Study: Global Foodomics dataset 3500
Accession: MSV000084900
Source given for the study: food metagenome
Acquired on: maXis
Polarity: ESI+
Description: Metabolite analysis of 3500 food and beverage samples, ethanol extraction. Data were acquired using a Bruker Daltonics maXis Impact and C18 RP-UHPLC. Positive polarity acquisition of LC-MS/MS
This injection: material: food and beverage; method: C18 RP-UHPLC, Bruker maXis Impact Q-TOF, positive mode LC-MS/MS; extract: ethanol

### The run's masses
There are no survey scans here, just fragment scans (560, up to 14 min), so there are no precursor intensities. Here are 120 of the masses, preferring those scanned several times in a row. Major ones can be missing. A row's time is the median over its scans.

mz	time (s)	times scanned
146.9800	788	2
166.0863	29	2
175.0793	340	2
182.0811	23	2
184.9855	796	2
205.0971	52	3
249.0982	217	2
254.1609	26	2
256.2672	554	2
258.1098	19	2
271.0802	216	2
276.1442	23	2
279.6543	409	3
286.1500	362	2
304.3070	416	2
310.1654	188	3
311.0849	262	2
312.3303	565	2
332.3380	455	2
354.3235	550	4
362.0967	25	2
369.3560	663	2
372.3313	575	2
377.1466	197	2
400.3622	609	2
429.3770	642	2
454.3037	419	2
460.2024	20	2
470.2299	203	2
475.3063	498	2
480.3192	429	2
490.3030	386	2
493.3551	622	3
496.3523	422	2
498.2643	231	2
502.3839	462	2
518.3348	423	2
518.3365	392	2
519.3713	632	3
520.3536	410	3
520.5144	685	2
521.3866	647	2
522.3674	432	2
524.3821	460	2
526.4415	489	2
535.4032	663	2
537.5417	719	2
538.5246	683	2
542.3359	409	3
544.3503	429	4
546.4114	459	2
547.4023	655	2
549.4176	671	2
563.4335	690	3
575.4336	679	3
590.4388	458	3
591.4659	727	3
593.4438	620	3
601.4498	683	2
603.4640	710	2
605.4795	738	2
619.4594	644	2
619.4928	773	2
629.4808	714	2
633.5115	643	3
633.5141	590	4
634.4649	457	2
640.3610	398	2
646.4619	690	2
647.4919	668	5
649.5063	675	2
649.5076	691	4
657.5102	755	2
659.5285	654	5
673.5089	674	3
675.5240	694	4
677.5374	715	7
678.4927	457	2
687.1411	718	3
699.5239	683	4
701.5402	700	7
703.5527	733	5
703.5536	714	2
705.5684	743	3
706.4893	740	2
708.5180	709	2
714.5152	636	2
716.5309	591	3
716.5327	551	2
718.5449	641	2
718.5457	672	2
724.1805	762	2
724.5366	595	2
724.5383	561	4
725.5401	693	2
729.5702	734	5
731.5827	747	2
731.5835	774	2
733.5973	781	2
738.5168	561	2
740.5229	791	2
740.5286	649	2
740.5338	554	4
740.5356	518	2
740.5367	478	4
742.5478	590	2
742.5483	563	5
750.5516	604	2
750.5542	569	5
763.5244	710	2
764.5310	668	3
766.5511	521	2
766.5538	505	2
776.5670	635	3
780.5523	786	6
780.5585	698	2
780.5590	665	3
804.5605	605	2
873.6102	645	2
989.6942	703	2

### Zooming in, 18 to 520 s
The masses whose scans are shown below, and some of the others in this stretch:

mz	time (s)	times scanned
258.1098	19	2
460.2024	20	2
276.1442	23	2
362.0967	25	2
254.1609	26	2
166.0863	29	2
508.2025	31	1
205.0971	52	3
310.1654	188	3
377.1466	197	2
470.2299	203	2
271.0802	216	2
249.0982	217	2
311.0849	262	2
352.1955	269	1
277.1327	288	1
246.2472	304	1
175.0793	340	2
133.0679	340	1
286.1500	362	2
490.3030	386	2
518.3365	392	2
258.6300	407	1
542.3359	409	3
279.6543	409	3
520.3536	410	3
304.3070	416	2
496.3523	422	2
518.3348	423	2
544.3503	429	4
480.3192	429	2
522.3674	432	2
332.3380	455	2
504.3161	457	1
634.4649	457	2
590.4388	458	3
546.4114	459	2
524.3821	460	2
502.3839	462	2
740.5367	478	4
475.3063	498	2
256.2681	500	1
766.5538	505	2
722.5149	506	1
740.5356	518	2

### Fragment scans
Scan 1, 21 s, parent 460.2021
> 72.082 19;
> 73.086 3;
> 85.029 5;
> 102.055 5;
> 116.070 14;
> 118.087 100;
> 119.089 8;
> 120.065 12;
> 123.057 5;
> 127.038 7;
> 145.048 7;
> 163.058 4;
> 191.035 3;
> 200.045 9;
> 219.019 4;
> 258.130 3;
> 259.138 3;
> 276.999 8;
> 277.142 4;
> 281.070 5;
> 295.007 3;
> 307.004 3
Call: Low-mass fragments fit 120.065 C4H10NO3+, 118.087 C5H12NO2+, 116.070 C5H10NO2+, 102.055 C4H8NO2+, 72.082 C4H10N+. Ranked ion formulas (unconfirmed): C21H34NO8S+, score 0.08. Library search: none.

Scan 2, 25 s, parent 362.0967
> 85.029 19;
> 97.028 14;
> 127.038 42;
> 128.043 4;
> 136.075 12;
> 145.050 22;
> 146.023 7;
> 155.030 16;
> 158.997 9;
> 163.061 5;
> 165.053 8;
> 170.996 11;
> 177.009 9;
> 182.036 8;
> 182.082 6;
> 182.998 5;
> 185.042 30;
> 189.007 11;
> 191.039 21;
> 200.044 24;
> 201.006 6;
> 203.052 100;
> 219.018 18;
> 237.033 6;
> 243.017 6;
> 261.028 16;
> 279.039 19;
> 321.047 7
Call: Neutral losses: C6H10O5 to 200.044. Low-mass fragments fit 85.029 C4H5O2+. No formula scored well. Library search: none.

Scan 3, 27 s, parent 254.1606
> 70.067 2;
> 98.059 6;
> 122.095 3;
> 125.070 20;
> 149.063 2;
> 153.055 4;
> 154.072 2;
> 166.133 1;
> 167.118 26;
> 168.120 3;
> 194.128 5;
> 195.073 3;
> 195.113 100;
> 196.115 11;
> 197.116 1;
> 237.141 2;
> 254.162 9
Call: [M+H]+ of C11H19N5O2; a weak lead is Verpacamide A, NC(N)=NCCCC1NC(=O)C2CCCN2C1=O or something close to it. Estimated probability 0.58.
Annotated peaks: 98.059 = C5H8NO+; 167.118 = C9H15N2O+; 194.128 = C10H16N3O+; 195.113 = C10H15N2O2+; 254.162 = C11H20N5O2+ (precursor)

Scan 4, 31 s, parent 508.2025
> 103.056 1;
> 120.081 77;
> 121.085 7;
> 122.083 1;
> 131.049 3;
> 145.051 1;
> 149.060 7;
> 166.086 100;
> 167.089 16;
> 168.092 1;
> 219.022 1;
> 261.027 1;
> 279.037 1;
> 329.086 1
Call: Best ion formula, uncertain: C21H34NO13+. This ion alone may not settle the call. Estimated probability 0.72.
Annotated peaks: 120.081 = C8H10N+; 149.060 = C9H9O2+; 166.086 = C9H12NO2+

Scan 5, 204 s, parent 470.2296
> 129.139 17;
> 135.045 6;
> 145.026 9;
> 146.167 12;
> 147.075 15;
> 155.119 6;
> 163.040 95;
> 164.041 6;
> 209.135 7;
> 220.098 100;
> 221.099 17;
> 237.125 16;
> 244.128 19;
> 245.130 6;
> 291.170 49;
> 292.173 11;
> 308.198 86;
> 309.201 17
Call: [M+H]+ of C25H31N3O6; a weak lead is NCCCN(CCCCNC(=O)C=Cc1ccc(O)c(O)c1)C(=O)C=Cc1ccc(O)c(O)c1 or something close to it. Estimated probability 0.52.
Annotated peaks: 129.139 = C7H17N2+; 135.045 = C8H7O2+; 145.026 = C4H5N2O4+; 163.040 = C9H7O3+; 220.098 = C12H14NO3+; 237.125 = C12H17N2O3+; 244.128 = C10H18N3O4+; 291.170 = C16H23N2O3+; 308.198 = C16H26N3O3+

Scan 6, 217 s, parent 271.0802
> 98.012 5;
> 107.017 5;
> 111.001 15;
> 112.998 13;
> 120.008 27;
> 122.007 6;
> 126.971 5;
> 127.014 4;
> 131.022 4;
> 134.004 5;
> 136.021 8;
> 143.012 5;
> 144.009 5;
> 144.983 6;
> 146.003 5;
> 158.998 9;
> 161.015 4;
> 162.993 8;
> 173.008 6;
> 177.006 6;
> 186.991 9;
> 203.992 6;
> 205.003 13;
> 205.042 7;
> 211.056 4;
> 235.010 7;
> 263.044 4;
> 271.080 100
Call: Composition C10H16NaO7+; not identified further. This ion alone may not settle the call.

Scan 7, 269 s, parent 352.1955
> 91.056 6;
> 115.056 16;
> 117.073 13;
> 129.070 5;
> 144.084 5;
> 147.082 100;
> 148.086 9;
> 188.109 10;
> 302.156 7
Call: Low-mass fragments fit 129.070 C10H9+, 115.056 C9H7+. No formula scored well. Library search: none.

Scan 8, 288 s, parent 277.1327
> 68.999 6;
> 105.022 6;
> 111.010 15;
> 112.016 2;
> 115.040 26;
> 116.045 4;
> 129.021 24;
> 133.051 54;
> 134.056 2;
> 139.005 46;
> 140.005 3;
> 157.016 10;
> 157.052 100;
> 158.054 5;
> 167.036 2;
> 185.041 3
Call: No formula scored well. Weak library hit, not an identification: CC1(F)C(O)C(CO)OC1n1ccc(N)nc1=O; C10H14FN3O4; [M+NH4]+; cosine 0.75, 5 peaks.

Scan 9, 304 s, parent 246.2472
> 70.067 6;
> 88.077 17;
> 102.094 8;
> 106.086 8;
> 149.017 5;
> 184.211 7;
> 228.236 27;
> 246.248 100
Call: Neutral losses: H2O to 228.236. No formula scored well. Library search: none.

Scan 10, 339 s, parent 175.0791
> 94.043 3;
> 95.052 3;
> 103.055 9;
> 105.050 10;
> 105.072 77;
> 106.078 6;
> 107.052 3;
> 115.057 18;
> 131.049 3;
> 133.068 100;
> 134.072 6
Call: Neutral losses: C2H2O to 133.068. Ranked ion formulas (unconfirmed): C8H15O2S+, score 0.74. Under C8H15O2S+: assigned product ions: 133.068 C6H13OS+, 115.057 C6H11S+, 105.072 C5H13S+, 103.055 C8H7+. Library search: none.

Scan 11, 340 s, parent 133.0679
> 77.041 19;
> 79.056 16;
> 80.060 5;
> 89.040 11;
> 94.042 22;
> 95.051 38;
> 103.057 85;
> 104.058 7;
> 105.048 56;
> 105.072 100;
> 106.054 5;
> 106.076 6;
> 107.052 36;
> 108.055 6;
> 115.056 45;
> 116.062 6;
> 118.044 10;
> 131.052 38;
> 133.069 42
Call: Neutral losses: H2O to 115.056, CO to 105.072, CH2O to 103.057. No formula scored well. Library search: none.

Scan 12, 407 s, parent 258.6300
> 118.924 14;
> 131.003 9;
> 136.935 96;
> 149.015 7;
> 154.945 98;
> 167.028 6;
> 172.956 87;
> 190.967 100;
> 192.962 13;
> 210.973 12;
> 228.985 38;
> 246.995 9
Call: Reads as inorganic or metal-containing ion. Estimated probability 0.80.

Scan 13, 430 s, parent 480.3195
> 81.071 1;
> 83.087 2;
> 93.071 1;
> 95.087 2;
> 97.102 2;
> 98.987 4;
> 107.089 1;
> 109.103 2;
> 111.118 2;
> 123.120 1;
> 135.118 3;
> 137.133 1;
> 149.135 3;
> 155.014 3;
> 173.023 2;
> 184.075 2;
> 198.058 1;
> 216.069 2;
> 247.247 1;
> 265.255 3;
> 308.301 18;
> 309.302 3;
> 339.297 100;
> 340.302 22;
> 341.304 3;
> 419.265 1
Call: Best ion formula, uncertain: C23H46NO9+. This spectrum alone may not be enough to confirm it.

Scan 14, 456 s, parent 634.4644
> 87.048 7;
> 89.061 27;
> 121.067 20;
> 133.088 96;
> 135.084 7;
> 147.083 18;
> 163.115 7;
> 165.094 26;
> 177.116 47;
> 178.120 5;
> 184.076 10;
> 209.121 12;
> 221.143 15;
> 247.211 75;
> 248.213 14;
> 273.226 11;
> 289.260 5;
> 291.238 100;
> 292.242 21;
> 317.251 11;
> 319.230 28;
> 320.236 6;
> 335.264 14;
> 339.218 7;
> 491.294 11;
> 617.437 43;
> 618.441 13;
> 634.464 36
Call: Neutral losses: NH3 to 617.437. Low-mass fragments fit 89.061 C4H9O2+. Often a marker: 89.061 (polyethylene glycol unit); isomers are possible. No formula scored well. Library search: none.

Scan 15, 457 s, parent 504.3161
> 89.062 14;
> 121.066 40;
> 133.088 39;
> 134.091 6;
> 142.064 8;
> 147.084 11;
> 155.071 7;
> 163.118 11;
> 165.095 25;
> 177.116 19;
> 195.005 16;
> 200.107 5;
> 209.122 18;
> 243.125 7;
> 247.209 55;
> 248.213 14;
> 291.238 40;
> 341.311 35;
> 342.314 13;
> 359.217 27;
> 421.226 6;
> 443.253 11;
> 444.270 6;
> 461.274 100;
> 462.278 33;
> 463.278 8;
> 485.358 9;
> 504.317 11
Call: Best ion formula, uncertain: C25H46NO9+. This spectrum alone may not be enough to confirm it. Estimated probability 0.56.
Annotated peaks: 121.066 = C8H9O+; 155.071 = C8H11O3+; 200.107 = C13H14NO+; 461.274 = C23H41O9+; 504.317 = C25H46NO9+ (precursor)

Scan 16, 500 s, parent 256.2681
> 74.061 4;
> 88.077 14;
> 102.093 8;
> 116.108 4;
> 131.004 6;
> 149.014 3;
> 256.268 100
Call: No formula scored well. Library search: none.

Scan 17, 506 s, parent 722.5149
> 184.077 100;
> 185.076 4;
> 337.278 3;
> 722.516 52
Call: Best ion formula, uncertain: C41H73NO7P+.
Annotated peaks: 184.077 = C12H10NO+; 722.516 = C41H73NO7P+ (precursor)

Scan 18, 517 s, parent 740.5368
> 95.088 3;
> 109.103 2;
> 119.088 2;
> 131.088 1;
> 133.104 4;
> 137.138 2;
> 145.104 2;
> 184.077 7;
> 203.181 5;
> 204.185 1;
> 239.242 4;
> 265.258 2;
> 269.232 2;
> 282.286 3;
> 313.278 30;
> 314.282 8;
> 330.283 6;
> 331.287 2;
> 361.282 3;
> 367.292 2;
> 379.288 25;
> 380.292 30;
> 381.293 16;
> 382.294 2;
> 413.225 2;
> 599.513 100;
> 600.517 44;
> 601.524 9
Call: No formula scored well. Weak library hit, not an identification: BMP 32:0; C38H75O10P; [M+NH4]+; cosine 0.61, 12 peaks.

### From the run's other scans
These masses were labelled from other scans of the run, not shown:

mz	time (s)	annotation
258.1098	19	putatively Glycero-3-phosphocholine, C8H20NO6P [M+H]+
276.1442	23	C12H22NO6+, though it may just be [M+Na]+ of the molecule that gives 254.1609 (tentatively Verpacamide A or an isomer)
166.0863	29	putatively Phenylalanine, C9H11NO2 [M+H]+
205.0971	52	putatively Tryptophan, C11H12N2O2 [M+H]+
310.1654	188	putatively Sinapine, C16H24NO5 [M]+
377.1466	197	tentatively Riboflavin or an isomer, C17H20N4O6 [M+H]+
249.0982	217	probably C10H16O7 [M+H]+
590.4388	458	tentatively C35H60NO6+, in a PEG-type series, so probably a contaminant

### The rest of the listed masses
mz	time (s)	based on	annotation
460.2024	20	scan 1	no label
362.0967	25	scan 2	no label
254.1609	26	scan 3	tentatively Verpacamide A or an isomer, C11H19N5O2 [M+H]+
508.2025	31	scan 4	tentatively C21H34NO13+
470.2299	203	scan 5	tentatively NCCCN(CCCCNC(=O)C=Cc1ccc(O)c(O)c1)C(=O)C=Cc1ccc(O)c(O)c1 or an isomer, C25H31N3O6 [M+H]+
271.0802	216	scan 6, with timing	probably [M+Na]+ of the molecule that gives 249.0982 (C10H16O7)
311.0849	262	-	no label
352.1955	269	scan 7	no label
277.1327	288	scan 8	no label
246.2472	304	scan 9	no label
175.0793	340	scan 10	no label
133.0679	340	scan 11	no label
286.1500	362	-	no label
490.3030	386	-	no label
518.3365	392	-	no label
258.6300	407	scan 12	probably an inorganic or metal-containing ion
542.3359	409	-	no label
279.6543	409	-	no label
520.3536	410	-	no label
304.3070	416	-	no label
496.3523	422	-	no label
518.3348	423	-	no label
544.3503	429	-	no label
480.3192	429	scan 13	tentatively C23H46NO9+
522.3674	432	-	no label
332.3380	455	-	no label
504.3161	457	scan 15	tentatively C25H46NO9+
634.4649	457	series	likely an ethoxylated polymer, in a series with steps of C2H4O
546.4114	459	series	likely an ethoxylated polymer, in a series with steps of C2H4O
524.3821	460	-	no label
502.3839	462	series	likely an ethoxylated polymer, in a series with steps of C2H4O
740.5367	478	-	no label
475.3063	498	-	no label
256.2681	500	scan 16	no label
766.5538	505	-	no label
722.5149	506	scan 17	tentatively C41H73NO7P+
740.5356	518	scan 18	no label

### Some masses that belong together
- At 217 s, 2 masses probably come from one molecule, C10H16O7: 249.0982 [M+H]+ and 271.0802 [M+Na]+.